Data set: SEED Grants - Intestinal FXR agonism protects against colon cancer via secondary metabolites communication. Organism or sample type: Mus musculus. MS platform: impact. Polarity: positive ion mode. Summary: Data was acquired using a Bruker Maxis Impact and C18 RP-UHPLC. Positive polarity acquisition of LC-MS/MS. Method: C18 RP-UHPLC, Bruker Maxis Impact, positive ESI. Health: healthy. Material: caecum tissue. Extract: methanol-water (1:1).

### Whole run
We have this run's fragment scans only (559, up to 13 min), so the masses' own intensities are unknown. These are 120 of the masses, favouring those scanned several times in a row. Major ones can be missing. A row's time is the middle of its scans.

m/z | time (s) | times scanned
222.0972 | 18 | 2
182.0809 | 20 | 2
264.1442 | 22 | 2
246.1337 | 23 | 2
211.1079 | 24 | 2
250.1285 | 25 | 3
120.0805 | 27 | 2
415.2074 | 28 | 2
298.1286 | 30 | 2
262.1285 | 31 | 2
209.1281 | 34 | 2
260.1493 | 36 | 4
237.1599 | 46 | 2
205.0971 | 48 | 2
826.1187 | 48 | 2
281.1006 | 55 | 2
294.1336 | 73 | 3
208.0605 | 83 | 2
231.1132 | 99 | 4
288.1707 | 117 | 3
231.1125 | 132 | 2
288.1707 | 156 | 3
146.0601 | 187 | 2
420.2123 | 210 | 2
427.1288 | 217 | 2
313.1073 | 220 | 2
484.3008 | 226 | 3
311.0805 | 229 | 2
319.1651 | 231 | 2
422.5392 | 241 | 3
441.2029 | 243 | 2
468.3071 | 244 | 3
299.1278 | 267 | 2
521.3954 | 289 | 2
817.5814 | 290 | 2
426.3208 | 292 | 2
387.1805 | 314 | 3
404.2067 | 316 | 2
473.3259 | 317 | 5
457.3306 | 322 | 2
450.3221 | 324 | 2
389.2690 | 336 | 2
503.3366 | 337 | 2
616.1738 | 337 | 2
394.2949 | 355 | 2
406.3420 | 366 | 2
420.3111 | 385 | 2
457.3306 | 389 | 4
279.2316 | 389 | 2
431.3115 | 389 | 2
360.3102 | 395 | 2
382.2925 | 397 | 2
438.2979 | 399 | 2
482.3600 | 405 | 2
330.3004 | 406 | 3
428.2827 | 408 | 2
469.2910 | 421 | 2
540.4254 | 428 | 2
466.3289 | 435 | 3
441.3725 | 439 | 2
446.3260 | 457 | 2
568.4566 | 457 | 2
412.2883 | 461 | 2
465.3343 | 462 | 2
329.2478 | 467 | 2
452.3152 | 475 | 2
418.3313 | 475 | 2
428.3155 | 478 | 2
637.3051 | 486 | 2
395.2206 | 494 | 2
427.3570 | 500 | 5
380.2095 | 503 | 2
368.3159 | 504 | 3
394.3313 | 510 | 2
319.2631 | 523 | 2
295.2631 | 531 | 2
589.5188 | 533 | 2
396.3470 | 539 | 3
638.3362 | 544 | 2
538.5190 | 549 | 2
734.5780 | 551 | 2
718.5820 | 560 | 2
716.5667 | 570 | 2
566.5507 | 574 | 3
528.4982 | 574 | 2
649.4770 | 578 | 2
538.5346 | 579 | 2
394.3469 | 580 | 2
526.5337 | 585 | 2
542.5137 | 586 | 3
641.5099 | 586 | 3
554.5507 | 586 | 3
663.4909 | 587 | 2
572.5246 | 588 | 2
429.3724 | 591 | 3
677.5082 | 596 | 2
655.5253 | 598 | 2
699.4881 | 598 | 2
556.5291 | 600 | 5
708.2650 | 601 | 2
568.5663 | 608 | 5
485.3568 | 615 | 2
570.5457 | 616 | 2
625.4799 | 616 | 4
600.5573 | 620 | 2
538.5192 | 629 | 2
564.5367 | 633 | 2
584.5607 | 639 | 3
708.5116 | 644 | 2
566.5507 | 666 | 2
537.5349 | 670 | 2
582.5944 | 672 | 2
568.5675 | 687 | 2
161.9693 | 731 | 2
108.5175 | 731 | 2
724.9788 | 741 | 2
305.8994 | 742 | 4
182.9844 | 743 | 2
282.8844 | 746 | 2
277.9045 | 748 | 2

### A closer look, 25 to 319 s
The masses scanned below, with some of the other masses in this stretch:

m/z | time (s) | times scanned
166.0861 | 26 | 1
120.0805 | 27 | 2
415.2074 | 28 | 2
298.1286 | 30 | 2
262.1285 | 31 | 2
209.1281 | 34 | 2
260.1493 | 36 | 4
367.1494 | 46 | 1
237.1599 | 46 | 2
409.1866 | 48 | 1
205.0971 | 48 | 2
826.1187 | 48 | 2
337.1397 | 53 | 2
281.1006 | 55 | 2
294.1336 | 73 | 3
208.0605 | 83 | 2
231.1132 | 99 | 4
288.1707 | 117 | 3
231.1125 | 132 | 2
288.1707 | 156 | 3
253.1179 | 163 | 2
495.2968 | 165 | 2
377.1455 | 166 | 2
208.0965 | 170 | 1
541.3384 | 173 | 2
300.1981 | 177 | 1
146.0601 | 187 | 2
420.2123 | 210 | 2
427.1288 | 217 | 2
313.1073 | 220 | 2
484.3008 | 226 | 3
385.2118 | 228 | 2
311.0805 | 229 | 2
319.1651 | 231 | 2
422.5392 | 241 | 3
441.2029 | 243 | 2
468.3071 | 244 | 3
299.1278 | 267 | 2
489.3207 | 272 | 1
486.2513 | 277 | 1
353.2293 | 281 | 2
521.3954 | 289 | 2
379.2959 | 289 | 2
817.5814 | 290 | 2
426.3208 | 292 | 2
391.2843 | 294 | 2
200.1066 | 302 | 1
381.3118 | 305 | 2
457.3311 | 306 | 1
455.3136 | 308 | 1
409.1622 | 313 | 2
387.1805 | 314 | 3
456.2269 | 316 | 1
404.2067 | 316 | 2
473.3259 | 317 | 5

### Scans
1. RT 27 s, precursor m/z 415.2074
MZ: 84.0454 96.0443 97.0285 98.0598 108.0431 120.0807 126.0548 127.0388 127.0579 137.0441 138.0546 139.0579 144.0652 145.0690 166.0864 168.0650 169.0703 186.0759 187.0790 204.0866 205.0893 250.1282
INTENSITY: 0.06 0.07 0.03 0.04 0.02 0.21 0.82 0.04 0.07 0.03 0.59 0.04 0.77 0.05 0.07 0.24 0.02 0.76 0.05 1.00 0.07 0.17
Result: Formula candidates: C19H31N2O8+ 0.49. By mass alone: 144.0652 C6H10NO3+, 126.0548 C6H8NO2+, 120.0807 C8H10N+, 96.0443 C5H6NO+.

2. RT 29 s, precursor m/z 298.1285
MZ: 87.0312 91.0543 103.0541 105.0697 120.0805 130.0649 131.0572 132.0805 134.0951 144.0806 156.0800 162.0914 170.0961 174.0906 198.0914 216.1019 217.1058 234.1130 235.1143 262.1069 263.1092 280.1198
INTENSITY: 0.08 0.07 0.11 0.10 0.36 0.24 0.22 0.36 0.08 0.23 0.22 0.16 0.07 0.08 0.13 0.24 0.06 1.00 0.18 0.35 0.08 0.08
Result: C14H20NO6+; most likely C14H19NO6 as [M+H]+. No structure assigned.
Annotated peaks:
m/z 262.1069 C14H16NO4+ loss of 2 H2O
m/z 234.1130 C13H16NO3+ loss of CH2O2 + H2O
m/z 216.1019 C13H14NO2+
m/z 198.0914 C13H12NO+
m/z 174.0906 C11H12NO+ loss of C3H8O5
m/z 170.0961 C12H12N+
m/z 162.0914 C10H12NO+ loss of C4H8O5
m/z 156.0800 C11H10N+
m/z 144.0806 C10H10N+ loss of C4H10O6
m/z 132.0805 C9H10N+ loss of C5H10O6
m/z 130.0649 C9H8N+ loss of C5H12O6
m/z 120.0805 C8H10N+ loss of C6H10O6
m/z 105.0697 C8H9+ loss of C6H11NO6
m/z 103.0541 C8H7+ loss of C6H13NO6
m/z 91.0543 C7H7+
Structure candidates for C14H19NO6 [M+H]+, most likely first:
O=C(O)C(Cc1ccccc1)NCC1(O)OCC(O)C1O 28%
O=CC(NC(Cc1ccccc1)C(=O)O)C(O)C(O)CO (in silico) 5%
O=C(O)C(Cc1ccccc1)N=CC(O)C(O)C(O)CO (in silico) 3%
something else 64%

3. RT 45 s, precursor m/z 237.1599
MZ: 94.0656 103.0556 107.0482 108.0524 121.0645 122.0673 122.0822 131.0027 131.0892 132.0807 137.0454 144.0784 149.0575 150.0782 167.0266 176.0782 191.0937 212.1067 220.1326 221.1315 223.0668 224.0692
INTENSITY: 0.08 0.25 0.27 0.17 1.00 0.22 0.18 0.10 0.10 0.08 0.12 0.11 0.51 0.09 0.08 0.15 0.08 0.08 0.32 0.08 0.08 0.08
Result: Composition C13H21N2O2+; not identified further.

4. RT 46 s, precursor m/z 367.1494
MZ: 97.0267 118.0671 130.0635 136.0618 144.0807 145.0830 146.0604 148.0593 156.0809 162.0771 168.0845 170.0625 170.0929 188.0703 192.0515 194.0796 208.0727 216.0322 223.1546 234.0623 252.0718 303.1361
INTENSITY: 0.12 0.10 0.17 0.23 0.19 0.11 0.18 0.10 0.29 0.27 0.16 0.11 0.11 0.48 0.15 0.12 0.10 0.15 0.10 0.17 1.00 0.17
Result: Composition C17H23N2O7+; not identified further. This scan alone may not settle the call.

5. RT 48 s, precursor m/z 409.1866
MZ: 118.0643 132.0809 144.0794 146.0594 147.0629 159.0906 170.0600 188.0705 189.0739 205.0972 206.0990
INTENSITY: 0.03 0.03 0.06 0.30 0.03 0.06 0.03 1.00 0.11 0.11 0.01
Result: Composition C22H25N4O4+; not identified further.
Annotated peaks:
m/z 205.0972 C11H13N2O2+
m/z 188.0705 C11H10NO2+
m/z 159.0906 C10H11N2+
m/z 146.0594 C9H8NO+

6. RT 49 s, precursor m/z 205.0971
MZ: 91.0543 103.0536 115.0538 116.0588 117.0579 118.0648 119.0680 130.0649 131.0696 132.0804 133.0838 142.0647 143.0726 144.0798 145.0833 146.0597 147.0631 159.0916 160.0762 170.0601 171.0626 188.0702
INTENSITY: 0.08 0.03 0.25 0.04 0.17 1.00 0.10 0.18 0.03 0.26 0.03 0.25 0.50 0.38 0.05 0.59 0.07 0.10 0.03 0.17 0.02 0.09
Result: [M+H]+, C11H12N2O2, NC(Cc1c[nH]c2ccccc12)C(=O)O, Tryptophan [level 2].
Annotated peaks:
m/z 188.0702 C11H10NO2+ loss of NH3
m/z 170.0601 C11H8NO+ loss of H2O + NH3
m/z 159.0916 C10H11N2+ tryptophan immonium
m/z 146.0597 C9H8NO+ loss of C2H5NO
m/z 144.0798 C10H10N+ loss of CH3NO2
m/z 143.0726 C10H9N+•
m/z 142.0647 C10H8N+ loss of CH5NO2
m/z 132.0804 C9H10N+ (piece *Cc1c[nH]c2ccccc12)
m/z 130.0649 C9H8N+ indolylmethyl (quinolinium)
m/z 118.0648 C8H8N+ (piece *c1c[nH]c2ccccc12)
m/z 117.0579 C8H7N+•
m/z 115.0538 C9H7+ loss of C2H6N2O2
m/z 91.0543 C7H7+ loss of C4H6N2O2

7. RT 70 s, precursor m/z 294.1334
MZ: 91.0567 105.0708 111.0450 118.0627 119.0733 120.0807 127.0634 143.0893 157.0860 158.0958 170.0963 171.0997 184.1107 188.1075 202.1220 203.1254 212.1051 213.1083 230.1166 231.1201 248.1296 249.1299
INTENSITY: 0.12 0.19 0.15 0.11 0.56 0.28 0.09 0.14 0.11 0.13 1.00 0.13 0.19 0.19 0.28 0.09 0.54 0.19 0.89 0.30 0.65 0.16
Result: C15H20NO5+; most likely C15H19NO5 as [M+H]+. No structure assigned. This scan alone may not settle the call.
Annotated peaks:
m/z 230.1166 C14H16NO2+ loss of CH2O2 + H2O
m/z 202.1220 C13H16NO+ loss of C2H4O4
m/z 188.1075 C12H14NO+ loss of C3H6O4
m/z 170.0963 C12H12N+ loss of C3H8O5
m/z 158.0958 C11H12N+ loss of C4H8O5
m/z 157.0860 C8H13O3+ loss of C7H7NO2
m/z 120.0807 C8H10N+ loss of C7H10O5
m/z 119.0733 C8H9N+•

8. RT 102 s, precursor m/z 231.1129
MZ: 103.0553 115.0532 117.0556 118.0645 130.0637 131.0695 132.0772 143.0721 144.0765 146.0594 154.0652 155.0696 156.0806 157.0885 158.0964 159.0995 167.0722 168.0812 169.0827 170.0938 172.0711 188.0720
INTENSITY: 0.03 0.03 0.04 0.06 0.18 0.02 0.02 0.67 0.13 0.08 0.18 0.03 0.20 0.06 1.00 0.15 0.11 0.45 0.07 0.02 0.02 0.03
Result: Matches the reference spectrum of Tetrahydroharman-3-carboxylic acid. Formula C13H14N2O2, ion [M+H]+, structure CC1NC(C(=O)O)Cc2c1[nH]c1ccccc21.
Annotated peaks:
m/z 168.0812 C12H10N+ loss of CH5NO2
m/z 167.0722 C12H9N+•
m/z 158.0964 C11H12N+ loss of C2H3NO2
m/z 156.0806 C11H10N+ loss of C2H5NO2
m/z 154.0652 C11H8N+ loss of C2H7NO2
m/z 146.0594 C9H8NO+ loss of C4H7NO
m/z 143.0721 C10H9N+•
m/z 118.0645 C8H8N+ loss of C5H7NO2
m/z 115.0532 C9H7+ loss of C4H8N2O2

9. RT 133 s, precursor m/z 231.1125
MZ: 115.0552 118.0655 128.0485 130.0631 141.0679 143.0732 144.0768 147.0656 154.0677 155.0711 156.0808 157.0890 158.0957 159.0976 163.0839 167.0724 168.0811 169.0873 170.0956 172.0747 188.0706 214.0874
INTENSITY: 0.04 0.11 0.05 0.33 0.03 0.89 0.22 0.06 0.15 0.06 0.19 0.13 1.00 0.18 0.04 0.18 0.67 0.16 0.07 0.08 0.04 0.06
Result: Level 3: C13H14N2O2 | [M+H]+ | Tetrahydroharman-3-carboxylic acid or isomer | CC1NC(C(=O)O)Cc2c1[nH]c1ccccc21.
Annotated peaks:
m/z 168.0811 C12H10N+ loss of CH5NO2
m/z 167.0724 C12H9N+•
m/z 158.0957 C11H12N+ loss of C2H3NO2
m/z 157.0890 C11H11N+•
m/z 156.0808 C11H10N+ loss of C2H5NO2
m/z 143.0732 C10H9N+•
m/z 128.0485 C9H6N+ loss of C4H9NO2
m/z 118.0655 C8H8N+ loss of C5H7NO2

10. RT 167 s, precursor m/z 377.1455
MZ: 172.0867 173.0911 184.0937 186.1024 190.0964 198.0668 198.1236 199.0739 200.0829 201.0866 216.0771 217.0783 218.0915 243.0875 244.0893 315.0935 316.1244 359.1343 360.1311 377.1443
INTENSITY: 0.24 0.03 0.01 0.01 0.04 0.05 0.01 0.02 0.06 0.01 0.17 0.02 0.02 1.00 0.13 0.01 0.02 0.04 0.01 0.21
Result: [M+H]+ of C17H20N4O6. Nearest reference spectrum Riboflavin, Cc1cc2nc3c(=O)[nH]c(=O)nc-3n(CC(O)C(O)C(O)CO)c2cc1C; the fit is partial, so an isomer is as likely.
Annotated peaks:
m/z 377.1443 precursor
m/z 243.0875 C12H11N4O2+ loss of C5H10O4
m/z 218.0915 C11H12N3O2+ loss of C6H9NO4
m/z 216.0771 C11H10N3O2+ loss of C6H11NO4
m/z 190.0964 C10H12N3O+ loss of C7H9NO5
m/z 186.1024 C11H12N3+ loss of C6H9NO6
m/z 172.0867 C10H10N3+

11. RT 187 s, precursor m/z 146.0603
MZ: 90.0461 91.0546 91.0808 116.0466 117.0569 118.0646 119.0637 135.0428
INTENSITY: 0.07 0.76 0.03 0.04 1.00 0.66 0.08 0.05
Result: Composition C9H8NO+; not identified further.
Annotated peaks:
m/z 118.0646 C8H8N+ loss of CO
m/z 117.0569 C8H7N+•
m/z 91.0546 C7H7+ loss of C2HNO

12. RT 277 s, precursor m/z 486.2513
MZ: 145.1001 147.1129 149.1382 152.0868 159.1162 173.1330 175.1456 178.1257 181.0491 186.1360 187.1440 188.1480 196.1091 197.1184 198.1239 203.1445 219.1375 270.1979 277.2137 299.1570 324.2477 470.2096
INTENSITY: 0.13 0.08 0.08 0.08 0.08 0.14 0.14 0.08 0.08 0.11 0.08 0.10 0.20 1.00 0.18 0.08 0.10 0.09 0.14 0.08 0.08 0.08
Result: By mass alone: 173.1330 C13H17+, 159.1162 C12H15+, 147.1129 C6H15N2O2+.

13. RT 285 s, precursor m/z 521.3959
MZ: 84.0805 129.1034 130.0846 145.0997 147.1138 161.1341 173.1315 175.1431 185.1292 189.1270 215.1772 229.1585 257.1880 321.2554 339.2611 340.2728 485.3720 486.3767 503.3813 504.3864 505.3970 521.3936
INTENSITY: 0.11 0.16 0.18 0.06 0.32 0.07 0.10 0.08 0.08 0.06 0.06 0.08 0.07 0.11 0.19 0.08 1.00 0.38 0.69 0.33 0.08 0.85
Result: [M+H]+ of C30H52N2O5: Lys-DCA, CC(CCC(=O)NC(CCCCN)C(=O)O)C1CCC2C3CCC4CC(O)CCC4(C)C3CC(O)C12C, or an isomer much like it. Class: Steroids and steroid derivatives.
Annotated peaks:
m/z 521.3936 precursor
m/z 503.3813 C30H51N2O4+ loss of H2O
m/z 485.3720 C30H49N2O3+ loss of 2 H2O
m/z 229.1585 C16H21O+
m/z 189.1270 C13H17O+
m/z 175.1431 C8H19N2O2+
m/z 173.1315 C13H17+
m/z 84.0805 C5H10N+
Structure candidates for C30H52N2O5 [M+H]+, most likely first:
Lys-DCA, CC(CCC(=O)NC(CCCCN)C(=O)O)C1CCC2C3CCC4CC(O)CCC4(C)C3CC(O)C12C 15%
CC(CCC(=O)NCCCCC(N)C(=O)O)C1CCC2C3CCC4CC(O)CCC4(C)C3CC(O)C12C 3%
something else 82%

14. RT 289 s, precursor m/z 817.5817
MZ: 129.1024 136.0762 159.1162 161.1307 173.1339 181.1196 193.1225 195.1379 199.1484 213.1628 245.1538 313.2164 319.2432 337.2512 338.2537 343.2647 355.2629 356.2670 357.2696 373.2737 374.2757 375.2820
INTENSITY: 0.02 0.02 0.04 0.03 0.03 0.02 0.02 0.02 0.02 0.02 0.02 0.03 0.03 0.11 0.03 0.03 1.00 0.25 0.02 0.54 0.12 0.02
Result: Composition C48H81O10+; not identified further. Class: Steroids and steroid derivatives.
Annotated peaks:
m/z 373.2737 C24H37O3+
m/z 355.2629 C24H35O2+
m/z 337.2512 C24H33O+
m/z 159.1162 C12H15+

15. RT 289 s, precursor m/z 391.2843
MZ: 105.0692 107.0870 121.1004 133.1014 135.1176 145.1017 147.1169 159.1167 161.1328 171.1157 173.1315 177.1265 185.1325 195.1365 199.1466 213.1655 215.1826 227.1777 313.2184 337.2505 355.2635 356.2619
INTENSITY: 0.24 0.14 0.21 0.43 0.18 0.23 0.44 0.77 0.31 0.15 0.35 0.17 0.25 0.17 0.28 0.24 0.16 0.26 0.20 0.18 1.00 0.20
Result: C24H39O4+; most likely C24H38O4 as [M+H]+. No structure assigned.
Annotated peaks:
m/z 355.2635 C24H35O2+ loss of 2 H2O
m/z 337.2505 C24H33O+ loss of 3 H2O
m/z 185.1325 C14H17+
m/z 177.1265 C12H17O+
m/z 173.1315 C13H17+
m/z 171.1157 C13H15+
m/z 161.1328 C12H17+
m/z 159.1167 C12H15+
m/z 147.1169 C11H15+
m/z 145.1017 C11H13+
m/z 133.1014 C10H13+
m/z 121.1004 C9H13+
m/z 105.0692 C8H9+
Structure candidates, most likely first:
CC(CCC(=O)O)C1CCC2C3CC(=O)C4CC(O)CCC4(C)C3CCC12C as [M+H]+ 16%
3beta,7beta-Dihydroxychol-5-en-24-oic Acid, CC(CCC(=O)O)C1CCC2C3C(O)C=C4CC(O)CCC4(C)C3CCC12C as [M+H]+ 6%
Muricholic acid, CC(CCC(=O)O)C1CCC2C3C(O)C(O)C4CC(O)CCC4(C)C3CCC12C as [M+H-H2O]+ 4%
12alpha-hydroxy-3-oxo-5beta-cholan-24-oate, CC(CCC(=O)O)C1CCC2C3CCC4CC(=O)CCC4(C)C3CC(O)C12C as [M+H]+ 4%
something else 70%

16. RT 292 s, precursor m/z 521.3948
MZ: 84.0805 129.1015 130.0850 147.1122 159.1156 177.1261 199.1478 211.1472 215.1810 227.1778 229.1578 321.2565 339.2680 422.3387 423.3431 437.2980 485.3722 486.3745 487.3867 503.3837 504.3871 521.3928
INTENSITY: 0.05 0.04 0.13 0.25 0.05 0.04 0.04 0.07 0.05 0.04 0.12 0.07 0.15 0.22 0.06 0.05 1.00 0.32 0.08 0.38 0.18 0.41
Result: [M+H]+ of C30H52N2O5: Lys-DCA, CC(CCC(=O)NC(CCCCN)C(=O)O)C1CCC2C3CCC4CC(O)CCC4(C)C3CC(O)C12C, or an isomer much like it.
Annotated peaks:
m/z 521.3928 precursor
m/z 503.3837 C30H51N2O4+ loss of H2O
m/z 485.3722 C30H49N2O3+ loss of 2 H2O
m/z 422.3387 C26H46O4+•
m/z 229.1578 C16H21O+
m/z 211.1472 C16H19+
m/z 199.1478 C15H19+
m/z 159.1156 C12H15+
m/z 147.1122 C6H15N2O2+
m/z 129.1015 C6H13N2O+
m/z 84.0805 C5H10N+
Structure candidates for C30H52N2O5 [M+H]+, most likely first:
Lys-DCA, CC(CCC(=O)NC(CCCCN)C(=O)O)C1CCC2C3CCC4CC(O)CCC4(C)C3CC(O)C12C 14%
CC(CCC(=O)NCCCCC(N)C(=O)O)C1CCC2C3CCC4CC(O)CCC4(C)C3CC(O)C12C 3%
something else 83%

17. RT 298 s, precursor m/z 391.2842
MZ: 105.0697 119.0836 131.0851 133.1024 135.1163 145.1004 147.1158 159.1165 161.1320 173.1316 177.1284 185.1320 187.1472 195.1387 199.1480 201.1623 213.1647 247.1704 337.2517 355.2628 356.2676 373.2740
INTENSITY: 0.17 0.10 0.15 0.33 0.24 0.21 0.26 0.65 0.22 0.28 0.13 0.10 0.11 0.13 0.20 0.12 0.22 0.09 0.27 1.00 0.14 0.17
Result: C24H39O4+; most likely C24H38O4 as [M+H]+. No structure assigned.
Annotated peaks:
m/z 373.2740 C24H37O3+ loss of H2O
m/z 355.2628 C24H35O2+ loss of 2 H2O
m/z 337.2517 C24H33O+ loss of 3 H2O
m/z 199.1480 C15H19+ loss of C9H20O4
m/z 187.1472 C14H19+
m/z 185.1320 C14H17+
m/z 173.1316 C13H17+
m/z 161.1320 C12H17+
m/z 159.1165 C12H15+
m/z 147.1158 C11H15+
m/z 145.1004 C11H13+
m/z 135.1163 C10H15+
m/z 131.0851 C10H11+
m/z 105.0697 C8H9+
Structure candidates for C24H38O4 [M+H]+, most likely first:
CC(CCC(=O)O)C1CCC2C3CC(=O)C4CC(O)CCC4(C)C3CCC12C 9%
3beta,7beta-Dihydroxychol-5-en-24-oic Acid, CC(CCC(=O)O)C1CCC2C3C(O)C=C4CC(O)CCC4(C)C3CCC12C 5%
something else 86%

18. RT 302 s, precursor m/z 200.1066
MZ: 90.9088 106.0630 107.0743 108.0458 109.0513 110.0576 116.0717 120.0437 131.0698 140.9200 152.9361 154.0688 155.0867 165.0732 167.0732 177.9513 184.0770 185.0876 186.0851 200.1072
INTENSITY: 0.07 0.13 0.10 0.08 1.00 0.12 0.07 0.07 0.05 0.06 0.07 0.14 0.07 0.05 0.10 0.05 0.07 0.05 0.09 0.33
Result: C13H14NO+; most likely C13H13NO as [M+H]+. No structure assigned. This scan alone may not settle the call.
Annotated peaks:
m/z 200.1072 precursor
m/z 167.0732 C12H9N+•
m/z 120.0437 C7H6NO+ loss of C6H8
m/z 109.0513 C6H7NO+•

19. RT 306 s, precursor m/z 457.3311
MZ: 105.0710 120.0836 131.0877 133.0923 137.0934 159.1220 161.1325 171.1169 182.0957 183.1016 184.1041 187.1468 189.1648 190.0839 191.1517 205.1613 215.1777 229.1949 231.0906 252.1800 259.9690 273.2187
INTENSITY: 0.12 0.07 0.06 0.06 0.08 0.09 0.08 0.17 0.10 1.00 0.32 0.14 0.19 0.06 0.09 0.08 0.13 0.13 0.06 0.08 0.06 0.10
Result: Composition C29H45O4+; not identified further.
Annotated peaks:
m/z 229.1949 C17H25+
m/z 183.1016 C10H15O3+
m/z 171.1169 C13H15+
m/z 161.1325 C12H17+

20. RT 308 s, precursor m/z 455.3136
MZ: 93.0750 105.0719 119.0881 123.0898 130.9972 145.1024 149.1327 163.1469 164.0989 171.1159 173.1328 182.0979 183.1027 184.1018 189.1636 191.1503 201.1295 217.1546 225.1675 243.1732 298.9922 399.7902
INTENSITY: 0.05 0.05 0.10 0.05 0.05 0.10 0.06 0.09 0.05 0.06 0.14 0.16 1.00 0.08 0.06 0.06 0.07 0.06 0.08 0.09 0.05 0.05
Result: By mass alone: 173.1328 C13H17+, 171.1159 C13H15+, 149.1327 C11H17+.

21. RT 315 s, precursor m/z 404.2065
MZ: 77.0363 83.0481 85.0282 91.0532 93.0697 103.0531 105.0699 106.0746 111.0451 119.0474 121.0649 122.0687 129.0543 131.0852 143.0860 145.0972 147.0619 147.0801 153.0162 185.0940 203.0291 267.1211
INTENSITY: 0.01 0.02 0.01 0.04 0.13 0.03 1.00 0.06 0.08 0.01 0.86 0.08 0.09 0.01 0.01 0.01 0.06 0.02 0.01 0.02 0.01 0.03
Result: C22H30NO6+; most likely C22H26O6 as [M+NH4]+. No structure assigned.
Annotated peaks:
m/z 129.0543 C6H9O3+
m/z 121.0649 C8H9O+
m/z 105.0699 C8H9+
m/z 93.0697 C7H9+
Structure candidates for C22H26O6 [M+NH4]+, most likely first:
Cc1ccc(C2OC3COC(c4ccc(C)cc4)OC3C(C(O)CO)O2)cc1 47%
Cc1ccc(C2OCC(C(O)C(O)C3COC(c4ccc(C)cc4)O3)O2)cc1 9%
Cc1ccccc1C1OC2COC(c3ccccc3C)OC2C(C(O)CO)O1 4%
Cc1ccc(C2OCC(C3OC(c4ccc(C)cc4)OC3C(O)CO)O2)cc1 3%
something else 37%

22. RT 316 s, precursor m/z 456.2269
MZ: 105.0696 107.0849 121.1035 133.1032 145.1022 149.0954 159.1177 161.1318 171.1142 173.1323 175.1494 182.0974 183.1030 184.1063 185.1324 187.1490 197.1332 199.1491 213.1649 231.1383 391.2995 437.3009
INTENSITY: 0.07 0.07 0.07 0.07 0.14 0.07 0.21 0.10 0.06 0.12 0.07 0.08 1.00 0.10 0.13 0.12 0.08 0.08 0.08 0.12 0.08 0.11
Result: By mass alone: 173.1323 C13H17+, 161.1318 C12H17+, 107.0849 C8H11+, 105.0696 C8H9+.

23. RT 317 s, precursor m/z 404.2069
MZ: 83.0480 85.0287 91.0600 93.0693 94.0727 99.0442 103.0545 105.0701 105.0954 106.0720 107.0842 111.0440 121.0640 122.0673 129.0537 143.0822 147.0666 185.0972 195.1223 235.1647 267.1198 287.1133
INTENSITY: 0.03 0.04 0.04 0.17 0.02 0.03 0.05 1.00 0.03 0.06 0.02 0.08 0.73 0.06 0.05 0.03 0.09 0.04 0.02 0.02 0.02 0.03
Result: C22H30NO6+; most likely C22H26O6 as [M+NH4]+. No structure assigned.
Annotated peaks:
m/z 129.0537 C6H9O3+
m/z 121.0640 C8H9O+
m/z 111.0440 C6H7O2+
m/z 105.0701 C8H9+
m/z 103.0545 C8H7+
m/z 93.0693 C7H9+
Structure candidates for C22H26O6 [M+NH4]+, most likely first:
Cc1ccc(C2OC3COC(c4ccc(C)cc4)OC3C(C(O)CO)O2)cc1 47%
Cc1ccc(C2OCC(C(O)C(O)C3COC(c4ccc(C)cc4)O3)O2)cc1 9%
Cc1ccccc1C1OC2COC(c3ccccc3C)OC2C(C(O)CO)O1 4%
Cc1ccc(C2OCC(C3OC(c4ccc(C)cc4)OC3C(O)CO)O2)cc1 3%
something else 37%

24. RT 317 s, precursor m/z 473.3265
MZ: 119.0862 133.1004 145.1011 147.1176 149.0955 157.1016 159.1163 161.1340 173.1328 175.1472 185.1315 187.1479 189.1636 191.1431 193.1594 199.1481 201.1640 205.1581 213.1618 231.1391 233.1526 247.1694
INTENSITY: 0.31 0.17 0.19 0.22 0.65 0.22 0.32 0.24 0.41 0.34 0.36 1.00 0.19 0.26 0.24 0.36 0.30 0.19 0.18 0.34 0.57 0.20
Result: C29H45O5+; most likely C29H44O5 as [M+H]+. No structure assigned.
Annotated peaks:
m/z 247.1694 C16H23O2+
m/z 233.1526 C15H21O2+
m/z 205.1581 C14H21O+
m/z 201.1640 C15H21+
m/z 199.1481 C15H19+
m/z 191.1431 C13H19O+
m/z 189.1636 C14H21+
m/z 187.1479 C14H19+
m/z 185.1315 C14H17+
m/z 175.1472 C13H19+
m/z 173.1328 C13H17+
m/z 159.1163 C12H15+
m/z 157.1016 C12H13+
m/z 149.0955 C10H13O+
m/z 147.1176 C11H15+
m/z 145.1011 C11H13+
m/z 133.1004 C10H13+
m/z 119.0862 C9H11+

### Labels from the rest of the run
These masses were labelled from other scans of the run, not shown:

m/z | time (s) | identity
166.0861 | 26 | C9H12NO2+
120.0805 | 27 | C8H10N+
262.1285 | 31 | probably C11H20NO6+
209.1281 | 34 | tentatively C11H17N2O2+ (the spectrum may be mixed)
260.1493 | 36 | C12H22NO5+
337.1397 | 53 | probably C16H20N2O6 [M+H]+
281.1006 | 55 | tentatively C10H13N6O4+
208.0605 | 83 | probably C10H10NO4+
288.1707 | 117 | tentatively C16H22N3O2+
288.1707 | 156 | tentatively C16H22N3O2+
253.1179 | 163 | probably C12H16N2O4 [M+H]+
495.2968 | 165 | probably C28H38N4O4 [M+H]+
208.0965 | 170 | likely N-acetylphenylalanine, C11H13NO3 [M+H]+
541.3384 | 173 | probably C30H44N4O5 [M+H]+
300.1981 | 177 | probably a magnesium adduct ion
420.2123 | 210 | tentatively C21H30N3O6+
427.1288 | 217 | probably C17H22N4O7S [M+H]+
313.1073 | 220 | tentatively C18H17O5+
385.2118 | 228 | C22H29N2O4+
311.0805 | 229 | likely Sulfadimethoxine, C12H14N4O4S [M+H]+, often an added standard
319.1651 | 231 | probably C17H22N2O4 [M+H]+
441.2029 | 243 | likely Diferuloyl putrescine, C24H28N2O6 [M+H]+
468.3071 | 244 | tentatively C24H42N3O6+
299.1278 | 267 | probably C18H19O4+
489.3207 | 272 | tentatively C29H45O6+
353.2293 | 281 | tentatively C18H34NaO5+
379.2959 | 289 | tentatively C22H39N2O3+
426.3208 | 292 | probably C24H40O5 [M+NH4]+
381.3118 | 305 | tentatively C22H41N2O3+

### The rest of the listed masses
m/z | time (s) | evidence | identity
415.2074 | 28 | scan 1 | unassigned
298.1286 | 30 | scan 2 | probably C14H19NO6 [M+H]+
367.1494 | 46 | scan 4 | probably C17H23N2O7+
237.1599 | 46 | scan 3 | probably C13H21N2O2+
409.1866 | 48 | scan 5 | C22H25N4O4+
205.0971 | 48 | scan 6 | putatively Tryptophan, C11H12N2O2 [M+H]+
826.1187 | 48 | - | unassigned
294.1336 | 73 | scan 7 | probably C15H19NO5 [M+H]+
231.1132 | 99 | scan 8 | putatively Tetrahydroharman-3-carboxylic acid, C13H14N2O2 [M+H]+
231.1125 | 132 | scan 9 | tentatively Tetrahydroharman-3-carboxylic acid or an isomer, C13H14N2O2 [M+H]+
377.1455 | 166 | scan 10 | tentatively Riboflavin or an isomer, C17H20N4O6 [M+H]+
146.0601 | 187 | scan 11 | C9H8NO+
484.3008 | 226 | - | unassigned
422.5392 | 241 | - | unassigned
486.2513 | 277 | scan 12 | unassigned
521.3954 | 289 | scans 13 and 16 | Lys-DCA or an isomer, C30H52N2O5 [M+H]+
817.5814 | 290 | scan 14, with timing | probably [2M+H]+ of the molecule that gives 426.3208 (C24H40O5)
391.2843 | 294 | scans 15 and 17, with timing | probably [M+H-H2O]+ of the molecule that gives 426.3208 (C24H40O5)
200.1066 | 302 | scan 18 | probably C13H13NO [M+H]+
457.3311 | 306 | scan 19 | C29H45O4+
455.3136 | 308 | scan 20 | unassigned
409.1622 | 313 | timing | probably [M+Na]+ of the molecule that gives 404.2067 (C22H26O6)
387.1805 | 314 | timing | probably [M+H]+ of the molecule that gives 404.2067 (C22H26O6)
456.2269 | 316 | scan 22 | unassigned
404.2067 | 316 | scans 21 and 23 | probably C22H26O6 [M+NH4]+
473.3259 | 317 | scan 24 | probably C29H44O5 [M+H]+

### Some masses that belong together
- At 292 s, 3 masses probably come from one molecule, C24H40O5: 426.3208 [M+NH4]+, 391.2843 [M+H-H2O]+ and 817.5814 [2M+H]+.
- At 316 s, 3 masses probably come from one molecule, C22H26O6: 404.2067 [M+NH4]+, 387.1805 [M+H]+ and 409.1622 [M+Na]+.